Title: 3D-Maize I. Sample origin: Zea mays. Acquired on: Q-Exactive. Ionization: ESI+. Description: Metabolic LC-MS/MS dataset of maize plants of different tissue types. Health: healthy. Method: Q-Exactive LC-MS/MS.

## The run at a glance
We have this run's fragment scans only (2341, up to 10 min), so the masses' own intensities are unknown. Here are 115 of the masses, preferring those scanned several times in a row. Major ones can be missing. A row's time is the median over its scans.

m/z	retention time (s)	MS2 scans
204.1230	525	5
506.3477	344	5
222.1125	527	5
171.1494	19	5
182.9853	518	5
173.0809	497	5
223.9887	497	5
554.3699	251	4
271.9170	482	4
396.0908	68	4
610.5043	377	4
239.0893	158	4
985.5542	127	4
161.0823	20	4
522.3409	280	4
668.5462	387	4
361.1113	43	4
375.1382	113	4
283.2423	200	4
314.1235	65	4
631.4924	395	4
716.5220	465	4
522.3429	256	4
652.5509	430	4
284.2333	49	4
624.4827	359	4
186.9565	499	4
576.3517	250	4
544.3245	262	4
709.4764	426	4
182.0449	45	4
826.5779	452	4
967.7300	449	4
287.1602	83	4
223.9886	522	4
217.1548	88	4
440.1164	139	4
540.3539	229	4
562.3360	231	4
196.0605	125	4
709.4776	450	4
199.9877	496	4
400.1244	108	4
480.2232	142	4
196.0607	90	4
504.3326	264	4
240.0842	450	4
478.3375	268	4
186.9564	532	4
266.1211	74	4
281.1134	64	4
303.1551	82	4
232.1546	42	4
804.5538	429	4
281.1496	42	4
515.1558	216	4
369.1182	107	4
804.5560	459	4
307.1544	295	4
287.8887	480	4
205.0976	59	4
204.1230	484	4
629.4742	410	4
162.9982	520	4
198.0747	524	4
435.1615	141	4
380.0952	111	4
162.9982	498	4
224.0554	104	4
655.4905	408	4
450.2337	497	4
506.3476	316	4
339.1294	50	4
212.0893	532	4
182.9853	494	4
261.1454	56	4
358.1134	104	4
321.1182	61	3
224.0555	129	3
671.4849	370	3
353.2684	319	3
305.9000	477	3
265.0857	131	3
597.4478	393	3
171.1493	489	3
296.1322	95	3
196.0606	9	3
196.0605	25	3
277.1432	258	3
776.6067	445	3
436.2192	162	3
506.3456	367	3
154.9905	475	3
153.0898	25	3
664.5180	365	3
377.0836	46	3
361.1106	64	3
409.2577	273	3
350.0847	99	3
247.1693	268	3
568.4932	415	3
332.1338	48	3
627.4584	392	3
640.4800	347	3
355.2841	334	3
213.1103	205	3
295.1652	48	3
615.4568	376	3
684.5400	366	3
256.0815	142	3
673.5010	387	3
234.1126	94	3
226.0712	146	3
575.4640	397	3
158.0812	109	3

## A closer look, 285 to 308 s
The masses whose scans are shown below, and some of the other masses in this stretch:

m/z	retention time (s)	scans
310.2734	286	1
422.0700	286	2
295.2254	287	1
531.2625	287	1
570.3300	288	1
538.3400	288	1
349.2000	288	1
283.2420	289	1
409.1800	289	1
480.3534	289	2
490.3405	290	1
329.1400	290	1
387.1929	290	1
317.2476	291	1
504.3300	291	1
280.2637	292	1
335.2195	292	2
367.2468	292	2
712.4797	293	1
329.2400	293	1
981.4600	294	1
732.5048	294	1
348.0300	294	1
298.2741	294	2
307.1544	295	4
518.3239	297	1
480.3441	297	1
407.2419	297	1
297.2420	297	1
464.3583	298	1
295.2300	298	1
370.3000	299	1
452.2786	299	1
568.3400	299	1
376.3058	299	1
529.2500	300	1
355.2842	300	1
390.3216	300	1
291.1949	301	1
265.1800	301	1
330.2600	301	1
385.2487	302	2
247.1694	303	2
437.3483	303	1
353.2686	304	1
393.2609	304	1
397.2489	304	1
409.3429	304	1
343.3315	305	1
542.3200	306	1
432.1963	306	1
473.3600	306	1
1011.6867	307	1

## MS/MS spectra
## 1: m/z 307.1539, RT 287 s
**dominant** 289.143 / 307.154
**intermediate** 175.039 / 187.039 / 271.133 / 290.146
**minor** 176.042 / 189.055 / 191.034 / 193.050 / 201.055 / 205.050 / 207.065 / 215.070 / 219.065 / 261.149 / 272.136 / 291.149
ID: The ion is C17H23O5+. (p = 1.00).
Fragment ions:
- 175.039 = C10H7O3+
- 189.055 = C11H9O3+
- 193.050 = C10H9O4+
- 205.050 = C11H9O4+
- 271.133 = C17H19O3+ loss of 2 H2O
- 289.143 = C17H21O4+ loss of H2O
- 307.154 = precursor

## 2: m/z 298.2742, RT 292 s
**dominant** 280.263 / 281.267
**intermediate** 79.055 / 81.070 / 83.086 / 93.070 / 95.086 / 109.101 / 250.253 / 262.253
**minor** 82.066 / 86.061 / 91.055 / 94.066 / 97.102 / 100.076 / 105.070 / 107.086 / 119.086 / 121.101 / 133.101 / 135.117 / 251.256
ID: A weak lead: SPB 18:2;O2, C18H35NO2, [M+H]+. (p = 0.61).
Fragment ions:
- 79.055 = C6H7+
- 81.070 = C6H9+
- 82.066 = C5H8N+
- 83.086 = C6H11+
- 91.055 = C7H7+
- 93.070 = C7H9+
- 95.086 = C7H11+
- 107.086 = C8H11+
- 109.101 = C8H13+
- 250.253 = C17H32N+ loss of CH4O2
- 262.253 = C18H32N+ loss of 2 H2O
- 280.263 = C18H34NO+ loss of H2O

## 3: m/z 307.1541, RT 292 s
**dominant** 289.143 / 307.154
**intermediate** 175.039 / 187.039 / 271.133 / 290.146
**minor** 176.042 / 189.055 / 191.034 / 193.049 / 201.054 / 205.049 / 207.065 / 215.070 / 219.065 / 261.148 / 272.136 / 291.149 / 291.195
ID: Ion C17H23O5+, likely [M+H]+ of C17H22O5; structure open. (p = 0.93).
Fragment ions:
- 175.039 = C10H7O3+
- 189.055 = C11H9O3+
- 193.049 = C10H9O4+
- 205.049 = C11H9O4+
- 271.133 = C17H19O3+ loss of 2 H2O
- 289.143 = C17H21O4+ loss of H2O
- 307.154 = precursor

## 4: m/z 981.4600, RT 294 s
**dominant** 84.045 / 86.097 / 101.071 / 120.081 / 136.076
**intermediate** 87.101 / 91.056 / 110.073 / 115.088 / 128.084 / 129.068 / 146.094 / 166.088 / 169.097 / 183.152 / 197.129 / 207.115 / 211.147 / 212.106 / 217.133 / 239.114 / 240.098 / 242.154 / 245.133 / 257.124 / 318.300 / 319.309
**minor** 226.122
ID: Small ions: 136.076 C8H10NO+, 120.081 C8H10N+, 101.071 C4H9N2O+, 86.097 C5H12N+, 84.045 C4H6NO+.

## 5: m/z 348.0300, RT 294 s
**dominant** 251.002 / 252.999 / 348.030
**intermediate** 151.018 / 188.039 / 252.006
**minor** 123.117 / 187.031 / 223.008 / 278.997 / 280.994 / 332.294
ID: Ion C16H12Cl2N3O2+, likely [M+H]+ of C16H11Cl2N3O2; structure open. (p = 0.70).
Fragment ions:
- 251.002 = C13H9Cl2O+ loss of C3H3N3O
- 348.030 = precursor
Structure candidates for C16H11Cl2N3O2 [M+H]+, most likely first:
- O=C(Cn1cncn1)c1ccc(Oc2ccc(Cl)cc2)cc1Cl, p=25%
- O=C(Cn1cncn1)c1ccc(Oc2ccc(Cl)cc2)c(Cl)c1, p=4%
- none of these, p=71%

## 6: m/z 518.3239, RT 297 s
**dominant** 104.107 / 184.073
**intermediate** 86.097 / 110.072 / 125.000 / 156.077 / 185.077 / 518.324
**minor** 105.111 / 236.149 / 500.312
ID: Fragments are those of a lysophosphatidylcholine. Mass fits LPC 18:3, C26H48NO7P, as [M+H]+. Double-bond position and branching are not determined.
Fragment ions:
- 86.097 = C5H12N+
- 104.107 = C5H14NO+
- 125.000 = C2H6O4P+
- 184.073 = C5H15NO4P+
- 518.324 = precursor

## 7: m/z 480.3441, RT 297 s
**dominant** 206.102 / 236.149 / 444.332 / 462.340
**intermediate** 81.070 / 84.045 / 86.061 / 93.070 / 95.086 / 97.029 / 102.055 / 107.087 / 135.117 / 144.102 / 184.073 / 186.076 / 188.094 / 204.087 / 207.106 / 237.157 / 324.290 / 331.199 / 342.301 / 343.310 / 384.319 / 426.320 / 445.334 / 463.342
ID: Small ions: 135.117 C10H15+, 102.055 C4H8NO2+, 97.029 C5H5O2+, 95.086 C7H11+, 93.070 C7H9+, 86.061 C4H8NO+, 84.045 C4H6NO+, 81.070 C6H9+.

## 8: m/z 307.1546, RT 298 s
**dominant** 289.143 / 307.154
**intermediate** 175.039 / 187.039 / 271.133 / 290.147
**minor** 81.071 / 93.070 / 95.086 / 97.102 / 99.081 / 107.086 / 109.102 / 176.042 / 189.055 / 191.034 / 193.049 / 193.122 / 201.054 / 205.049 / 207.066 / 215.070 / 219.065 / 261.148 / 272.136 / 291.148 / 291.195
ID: Ion C17H23O5+, likely [M+H]+ of C17H22O5; structure open. (p = 0.83).
Fragment ions:
- 175.039 = C10H7O3+
- 189.055 = C11H9O3+
- 193.049 = C10H9O4+
- 205.049 = C11H9O4+
- 271.133 = C17H19O3+ loss of 2 H2O
- 289.143 = C17H21O4+ loss of H2O
- 307.154 = precursor

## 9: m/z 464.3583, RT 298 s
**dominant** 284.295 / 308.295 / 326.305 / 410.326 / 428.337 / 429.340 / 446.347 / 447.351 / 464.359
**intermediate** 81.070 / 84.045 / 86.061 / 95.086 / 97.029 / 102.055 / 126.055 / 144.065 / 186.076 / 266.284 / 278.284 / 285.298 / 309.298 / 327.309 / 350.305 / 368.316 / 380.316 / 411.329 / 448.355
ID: Ion C24H50NO7+, likely [M+H]+ of C24H49NO7; structure open. (p = 0.97).
Fragment ions:
- 81.070 = C6H9+
- 84.045 = C4H6NO+
- 86.061 = C4H8NO+
- 95.086 = C7H11+
- 97.029 = C5H5O2+
- 102.055 = C4H8NO2+
- 126.055 = C6H8NO2+
- 144.065 = C6H10NO3+
- 186.076 = C8H12NO4+
- 266.284 = C18H36N+
- 284.295 = C18H38NO+
- 326.305 = C20H40NO2+
- 350.305 = C22H40NO2+
- 368.316 = C22H42NO3+
- 380.316 = C23H42NO3+
- 410.326 = C24H44NO4+ loss of 3 H2O
- 428.337 = C24H46NO5+ loss of 2 H2O
- 446.347 = C24H48NO6+ loss of H2O
- 464.359 = precursor

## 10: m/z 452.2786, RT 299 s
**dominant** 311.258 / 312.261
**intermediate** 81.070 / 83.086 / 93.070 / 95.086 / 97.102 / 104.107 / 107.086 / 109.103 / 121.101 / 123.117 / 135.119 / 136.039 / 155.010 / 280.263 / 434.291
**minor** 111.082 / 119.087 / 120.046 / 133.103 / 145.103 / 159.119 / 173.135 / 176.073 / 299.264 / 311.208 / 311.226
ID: Lipid: LPE 16:1 (C21H42NO7P, [M+H]+). The chain is known only by its carbons and double bonds.
Fragment ions:
- 81.070 = C6H9+
- 83.086 = C6H11+
- 93.070 = C7H9+
- 95.086 = C7H11+
- 97.102 = C7H13+
- 107.086 = C8H11+
- 136.039 = C7H6NO2+
- 155.010 = C3H8O5P+
- 280.263 = C18H34NO+
- 311.258 = C19H35O3+

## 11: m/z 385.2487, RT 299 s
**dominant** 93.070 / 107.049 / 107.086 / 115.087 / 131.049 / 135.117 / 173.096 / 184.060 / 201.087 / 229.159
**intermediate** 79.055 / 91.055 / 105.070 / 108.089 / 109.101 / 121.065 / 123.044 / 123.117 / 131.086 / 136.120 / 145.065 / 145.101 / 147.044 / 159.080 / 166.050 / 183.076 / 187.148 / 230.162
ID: Ion formula probably C23H33N2O3+. (p = 0.64).
Fragment ions:
- 79.055 = C6H7+
- 91.055 = C7H7+
- 93.070 = C7H9+
- 105.070 = C8H9+
- 107.049 = C7H7O+
- 107.086 = C8H11+
- 109.101 = C8H13+
- 115.087 = C5H11N2O+
- 121.065 = C8H9O+
- 123.044 = C7H7O2+
- 131.049 = C9H7O+
- 131.086 = C10H11+
- 135.117 = C10H15+
- 145.065 = C10H9O+
- 145.101 = C11H13+
- 147.044 = C9H7O2+
- 159.080 = C11H11O+
- 166.050 = C8H8NO3+
- 173.096 = C12H13O+
- 183.076 = C8H11N2O3+
- 187.148 = C14H19+
- 229.159 = C16H21O+

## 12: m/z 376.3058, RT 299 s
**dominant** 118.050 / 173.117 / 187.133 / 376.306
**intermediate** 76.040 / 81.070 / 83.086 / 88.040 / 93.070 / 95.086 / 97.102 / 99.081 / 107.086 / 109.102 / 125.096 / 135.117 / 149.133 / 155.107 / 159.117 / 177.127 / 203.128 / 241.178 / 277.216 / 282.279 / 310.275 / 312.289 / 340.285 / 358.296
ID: The ion is C20H42NO5+. (p = 0.98).
Fragment ions:
- 76.040 = C2H6NO2+
- 81.070 = C6H9+
- 83.086 = C6H11+
- 88.040 = C3H6NO2+
- 93.070 = C7H9+
- 95.086 = C7H11+
- 97.102 = C7H13+
- 99.081 = C6H11O+
- 107.086 = C8H11+
- 109.102 = C8H13+
- 118.050 = C4H8NO3+
- 125.096 = C8H13O+
- 135.117 = C10H15+
- 149.133 = C11H17+
- 155.107 = C9H15O2+
- 159.117 = C12H15+
- 173.117 = C9H17O3+
- 177.127 = C12H17O+
- 187.133 = C10H19O3+
- 203.128 = C10H19O4+
- 277.216 = C18H29O2+
- 282.279 = C18H36NO+ loss of C2H6O4
- 310.275 = C19H36NO2+
- 312.289 = C19H38NO2+ loss of CH2O2 + H2O
- 340.285 = C20H38NO3+ loss of 2 H2O
- 358.296 = C20H40NO4+ loss of H2O
- 376.306 = precursor

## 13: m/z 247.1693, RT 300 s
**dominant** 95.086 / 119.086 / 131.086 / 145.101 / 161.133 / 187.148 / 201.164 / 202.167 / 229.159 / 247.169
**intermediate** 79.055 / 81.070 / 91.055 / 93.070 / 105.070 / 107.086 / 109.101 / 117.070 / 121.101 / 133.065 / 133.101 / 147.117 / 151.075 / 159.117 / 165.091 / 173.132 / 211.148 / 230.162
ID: The ion is C16H23O2+. (p = 1.00).
Fragment ions:
- 79.055 = C6H7+
- 81.070 = C6H9+
- 91.055 = C7H7+
- 93.070 = C7H9+
- 95.086 = C7H11+
- 105.070 = C8H9+
- 107.086 = C8H11+
- 109.101 = C8H13+
- 117.070 = C9H9+
- 119.086 = C9H11+
- 131.086 = C10H11+
- 133.065 = C9H9O+
- 133.101 = C10H13+
- 145.101 = C11H13+
- 147.117 = C11H15+
- 151.075 = C9H11O2+ loss of C7H12
- 159.117 = C12H15+ loss of C4H8O2
- 161.133 = C12H17+ loss of C4H6O2
- 165.091 = C10H13O2+ loss of C6H10
- 173.132 = C13H17+ loss of C3H6O2
- 187.148 = C14H19+ loss of C2H4O2
- 201.164 = C15H21+ loss of CH2O2
- 211.148 = C16H19+ loss of 2 H2O
- 229.159 = C16H21O+ loss of H2O
- 247.169 = precursor

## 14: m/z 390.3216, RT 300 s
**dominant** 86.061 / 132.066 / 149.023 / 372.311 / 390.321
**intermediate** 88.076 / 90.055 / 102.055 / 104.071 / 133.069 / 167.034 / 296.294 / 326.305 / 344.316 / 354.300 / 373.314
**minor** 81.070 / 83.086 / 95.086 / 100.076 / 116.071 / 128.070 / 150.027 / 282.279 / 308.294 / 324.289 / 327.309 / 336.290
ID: Ion C21H44NO5+, likely [M+H]+ of C21H43NO5; structure open. (p = 0.96).
Fragment ions:
- 86.061 = C4H8NO+
- 88.076 = C4H10NO+
- 90.055 = C3H8NO2+
- 102.055 = C4H8NO2+
- 104.071 = C4H10NO2+
- 132.066 = C5H10NO3+
- 282.279 = C18H36NO+
- 296.294 = C19H38NO+ loss of C2H6O4
- 308.294 = C20H38NO+
- 326.305 = C20H40NO2+ loss of CH2O2 + H2O
- 344.316 = C20H42NO3+ loss of CH2O2
- 354.300 = C21H40NO3+ loss of 2 H2O
- 372.311 = C21H42NO4+ loss of H2O
- 390.321 = precursor
Structure candidates for C21H43NO5 [M+H]+, most likely first:
- CCCCCCCCCCCCCCC(O)C(O)C(CO)NC(C)C(=O)O (in silico), p=18%
- none of these, p=82%

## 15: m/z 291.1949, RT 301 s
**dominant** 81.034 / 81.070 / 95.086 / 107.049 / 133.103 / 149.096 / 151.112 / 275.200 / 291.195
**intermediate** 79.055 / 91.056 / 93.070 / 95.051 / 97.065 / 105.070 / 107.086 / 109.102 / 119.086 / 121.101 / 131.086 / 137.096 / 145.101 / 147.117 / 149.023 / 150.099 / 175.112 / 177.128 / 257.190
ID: The ion is C18H27O3+. (p = 1.00).
Fragment ions:
- 79.055 = C6H7+
- 81.034 = C5H5O+
- 81.070 = C6H9+
- 93.070 = C7H9+
- 95.086 = C7H11+
- 97.065 = C6H9O+
- 105.070 = C8H9+
- 107.049 = C7H7O+
- 107.086 = C8H11+
- 109.102 = C8H13+
- 119.086 = C9H11+
- 131.086 = C10H11+
- 137.096 = C9H13O+
- 145.101 = C11H13+
- 147.117 = C11H15+
- 149.023 = C8H5O3+
- 149.096 = C10H13O+
- 151.112 = C10H15O+
- 175.112 = C12H15O+
- 177.128 = C12H17O+
- 291.195 = precursor

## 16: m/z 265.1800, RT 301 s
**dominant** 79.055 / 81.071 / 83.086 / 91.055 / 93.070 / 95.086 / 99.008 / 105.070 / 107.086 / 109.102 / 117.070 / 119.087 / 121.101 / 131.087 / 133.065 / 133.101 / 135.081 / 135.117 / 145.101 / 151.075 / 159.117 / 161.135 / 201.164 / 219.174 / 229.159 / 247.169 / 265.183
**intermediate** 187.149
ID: Level 3: related to the [M+H-H2O]+ ion of 12,15-dihydroxy-7-methyl-8-oxabicyclo[11.3.0]hexadeca-2,10-dien-9-one, CC1CCCC=CC2CC(O)CC2C(O)C=CC(=O)O1, with +H2 (+2.0157 Da). That gives C16H25O3+. Suggests two more hydrogens (a reduced form). The link is tentative.
Fragment ions:
- 79.055 = C6H7+
- 81.071 = C6H9+
- 83.086 = C6H11+
- 91.055 = C7H7+
- 93.070 = C7H9+
- 95.086 = C7H11+
- 105.070 = C8H9+
- 107.086 = C8H11+
- 109.102 = C8H13+
- 117.070 = C9H9+
- 133.065 = C9H9O+
- 133.101 = C10H13+
- 135.081 = C9H11O+
- 135.117 = C10H15+
- 145.101 = C11H13+
- 151.075 = C9H11O2+
- 159.117 = C12H15+
- 187.149 = C14H19+ loss of C2H6O3
- 201.164 = C15H21+ loss of CH2O2 + H2O
- 219.174 = C15H23O+ loss of CH2O2
- 229.159 = C16H21O+ loss of 2 H2O
- 247.169 = C16H23O2+ loss of H2O
- 265.183 = precursor

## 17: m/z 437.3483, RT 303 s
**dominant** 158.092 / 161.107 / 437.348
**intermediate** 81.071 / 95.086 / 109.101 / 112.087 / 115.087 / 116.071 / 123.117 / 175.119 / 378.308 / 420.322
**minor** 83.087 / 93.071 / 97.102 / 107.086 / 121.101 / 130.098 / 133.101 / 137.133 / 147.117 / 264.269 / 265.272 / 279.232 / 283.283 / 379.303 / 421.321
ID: A weak lead: FA 18:2 amide of arginine, C24H44N4O3, [M+H]+. (p = 0.69).
Fragment ions:
- 81.071 = C6H9+
- 95.086 = C7H11+
- 97.102 = C7H13+
- 107.086 = C8H11+
- 109.101 = C8H13+
- 112.087 = C5H10N3+
- 115.087 = C5H11N2O+
- 116.071 = C5H10NO2+
- 130.098 = C5H12N3O+
- 133.101 = C10H13+
- 137.133 = C10H17+
- 147.117 = C11H15+
- 158.092 = C6H12N3O2+
- 161.107 = C10H13N2+
- 175.119 = C6H15N4O2+
- 264.269 = C18H34N+
- 279.232 = C18H31O2+
- 420.322 = C24H42N3O3+ loss of NH3
- 437.348 = precursor

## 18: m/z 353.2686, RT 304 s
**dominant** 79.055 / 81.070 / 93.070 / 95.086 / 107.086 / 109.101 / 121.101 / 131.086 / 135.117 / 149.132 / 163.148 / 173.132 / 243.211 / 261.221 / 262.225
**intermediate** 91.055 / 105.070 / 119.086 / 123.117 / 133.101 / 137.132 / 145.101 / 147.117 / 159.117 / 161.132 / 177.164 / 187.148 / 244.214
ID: A weak lead: MG 18:3, C21H36O4, [M+H]+. (p = 0.57).
Fragment ions:
- 79.055 = C6H7+
- 81.070 = C6H9+
- 91.055 = C7H7+
- 93.070 = C7H9+
- 95.086 = C7H11+
- 105.070 = C8H9+
- 107.086 = C8H11+
- 109.101 = C8H13+
- 119.086 = C9H11+
- 131.086 = C10H11+
- 133.101 = C10H13+
- 135.117 = C10H15+
- 137.132 = C10H17+
- 145.101 = C11H13+
- 147.117 = C11H15+
- 149.132 = C11H17+
- 159.117 = C12H15+
- 161.132 = C12H17+
- 163.148 = C12H19+
- 173.132 = C13H17+
- 177.164 = C13H21+
- 187.148 = C14H19+
- 243.211 = C18H27+
- 261.221 = C18H29O+ loss of C3H8O3

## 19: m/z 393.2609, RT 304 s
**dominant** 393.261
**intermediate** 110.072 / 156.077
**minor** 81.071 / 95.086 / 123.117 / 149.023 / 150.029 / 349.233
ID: Ion formula probably C21H38NaO5+. This ion alone may not settle the call.

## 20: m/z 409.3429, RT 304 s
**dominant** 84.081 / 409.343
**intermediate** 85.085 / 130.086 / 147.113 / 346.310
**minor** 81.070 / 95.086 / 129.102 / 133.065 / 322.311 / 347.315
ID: Ion C24H45N2O3+, likely [M+H]+ of C24H44N2O3; structure open. (p = 0.97). Likely class: Carboxylic acids and derivatives.
Fragment ions:
- 84.081 = C5H10N+
- 130.086 = C6H12NO2+
- 147.113 = C6H15N2O2+
- 322.311 = C21H40NO+ loss of C3H5NO2
- 346.310 = C23H40NO+ loss of CH5NO2
- 409.343 = precursor

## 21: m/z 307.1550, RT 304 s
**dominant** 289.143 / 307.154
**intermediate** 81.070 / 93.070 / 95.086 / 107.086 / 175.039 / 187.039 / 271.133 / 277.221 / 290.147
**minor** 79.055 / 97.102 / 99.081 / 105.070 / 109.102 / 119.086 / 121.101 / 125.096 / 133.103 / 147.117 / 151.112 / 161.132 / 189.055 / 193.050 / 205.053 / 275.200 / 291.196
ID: Ion C17H23O5+, likely [M+H]+ of C17H22O5; structure open. (p = 0.80).
Fragment ions:
- 79.055 = C6H7+
- 81.070 = C6H9+
- 93.070 = C7H9+
- 95.086 = C7H11+
- 97.102 = C7H13+
- 99.081 = C6H11O+
- 105.070 = C8H9+
- 107.086 = C8H11+
- 109.102 = C8H13+
- 119.086 = C9H11+
- 125.096 = C8H13O+
- 147.117 = C11H15+
- 151.112 = C10H15O+
- 161.132 = C12H17+
- 175.039 = C10H7O3+
- 189.055 = C11H9O3+
- 193.050 = C10H9O4+
- 271.133 = C17H19O3+ loss of 2 H2O
- 289.143 = C17H21O4+ loss of H2O
- 307.154 = precursor

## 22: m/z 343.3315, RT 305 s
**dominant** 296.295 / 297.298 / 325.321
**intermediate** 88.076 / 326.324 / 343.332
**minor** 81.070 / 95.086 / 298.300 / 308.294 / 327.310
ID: Ion C20H43N2O2+, likely [M+H]+ of C20H42N2O2; structure open. (p = 0.91).
Fragment ions:
- 88.076 = C4H10NO+
- 296.295 = C19H38NO+ loss of CH5NO
- 325.321 = C20H41N2O+ loss of H2O
- 343.332 = precursor

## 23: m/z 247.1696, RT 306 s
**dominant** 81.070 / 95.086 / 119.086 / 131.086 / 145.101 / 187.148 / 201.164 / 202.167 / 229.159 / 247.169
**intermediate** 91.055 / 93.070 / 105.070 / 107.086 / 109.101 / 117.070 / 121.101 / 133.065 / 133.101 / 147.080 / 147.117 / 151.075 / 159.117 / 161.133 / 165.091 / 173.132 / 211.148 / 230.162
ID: Ion C16H23O2+, likely [M+H]+ of C16H22O2; structure open. (p = 0.84).
Fragment ions:
- 81.070 = C6H9+
- 91.055 = C7H7+
- 93.070 = C7H9+
- 95.086 = C7H11+
- 105.070 = C8H9+
- 107.086 = C8H11+
- 109.101 = C8H13+
- 117.070 = C9H9+
- 119.086 = C9H11+
- 131.086 = C10H11+
- 133.065 = C9H9O+
- 133.101 = C10H13+
- 145.101 = C11H13+
- 147.080 = C10H11O+
- 147.117 = C11H15+
- 151.075 = C9H11O2+ loss of C7H12
- 159.117 = C12H15+ loss of C4H8O2
- 161.133 = C12H17+ loss of C4H6O2
- 165.091 = C10H13O2+ loss of C6H10
- 173.132 = C13H17+ loss of C3H6O2
- 187.148 = C14H19+ loss of C2H4O2
- 201.164 = C15H21+ loss of CH2O2
- 211.148 = C16H19+ loss of 2 H2O
- 229.159 = C16H21O+ loss of H2O
- 247.169 = precursor

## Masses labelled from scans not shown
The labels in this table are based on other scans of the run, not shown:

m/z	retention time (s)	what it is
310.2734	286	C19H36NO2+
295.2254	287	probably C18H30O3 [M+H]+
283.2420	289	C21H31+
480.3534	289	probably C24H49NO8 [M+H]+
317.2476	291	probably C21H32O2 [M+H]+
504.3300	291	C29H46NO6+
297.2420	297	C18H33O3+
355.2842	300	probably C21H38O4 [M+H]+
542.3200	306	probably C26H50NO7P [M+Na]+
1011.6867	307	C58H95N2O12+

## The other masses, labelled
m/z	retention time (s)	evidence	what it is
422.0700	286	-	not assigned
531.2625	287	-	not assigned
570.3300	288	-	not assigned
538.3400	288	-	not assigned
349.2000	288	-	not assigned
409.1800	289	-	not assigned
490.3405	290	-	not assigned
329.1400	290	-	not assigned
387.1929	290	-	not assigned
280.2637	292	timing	probably [M+H-H2O]+ of the molecule that gives 298.2741 (tentatively SPB 18:2;O2)
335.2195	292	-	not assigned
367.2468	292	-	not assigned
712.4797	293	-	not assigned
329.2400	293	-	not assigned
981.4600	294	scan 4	not assigned
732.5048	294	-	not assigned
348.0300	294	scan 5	probably C16H11Cl2N3O2 [M+H]+
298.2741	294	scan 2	tentatively SPB 18:2;O2, C18H35NO2 [M+H]+
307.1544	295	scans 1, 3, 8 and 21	probably C17H22O5 [M+H]+
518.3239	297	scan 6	LPC 18:3, C26H48NO7P [M+H]+
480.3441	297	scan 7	not assigned
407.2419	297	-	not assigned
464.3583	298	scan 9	probably C24H49NO7 [M+H]+
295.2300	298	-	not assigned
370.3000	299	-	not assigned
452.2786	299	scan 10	LPE 16:1, C21H42NO7P [M+H]+
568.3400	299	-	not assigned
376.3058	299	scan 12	C20H42NO5+
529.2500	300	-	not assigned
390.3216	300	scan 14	probably C21H43NO5 [M+H]+
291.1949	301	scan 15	C18H27O3+
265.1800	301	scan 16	C16H25O3+
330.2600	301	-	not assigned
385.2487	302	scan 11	tentatively C23H33N2O3+
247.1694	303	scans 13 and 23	probably C16H22O2 [M+H]+
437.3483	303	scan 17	tentatively FA 18:2 amide of arginine, C24H44N4O3 [M+H]+
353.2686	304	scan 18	tentatively MG 18:3, C21H36O4 [M+H]+
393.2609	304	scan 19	tentatively C21H38NaO5+
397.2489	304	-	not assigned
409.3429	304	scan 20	probably C24H44N2O3 [M+H]+
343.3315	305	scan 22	probably C20H42N2O2 [M+H]+
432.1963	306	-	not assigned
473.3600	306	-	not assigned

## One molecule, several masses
- At 294 s, 2 masses probably come from one molecule, tentatively SPB 18:2;O2 (C18H35NO2): 298.2741 [M+H]+ and 280.2637 [M+H-H2O]+.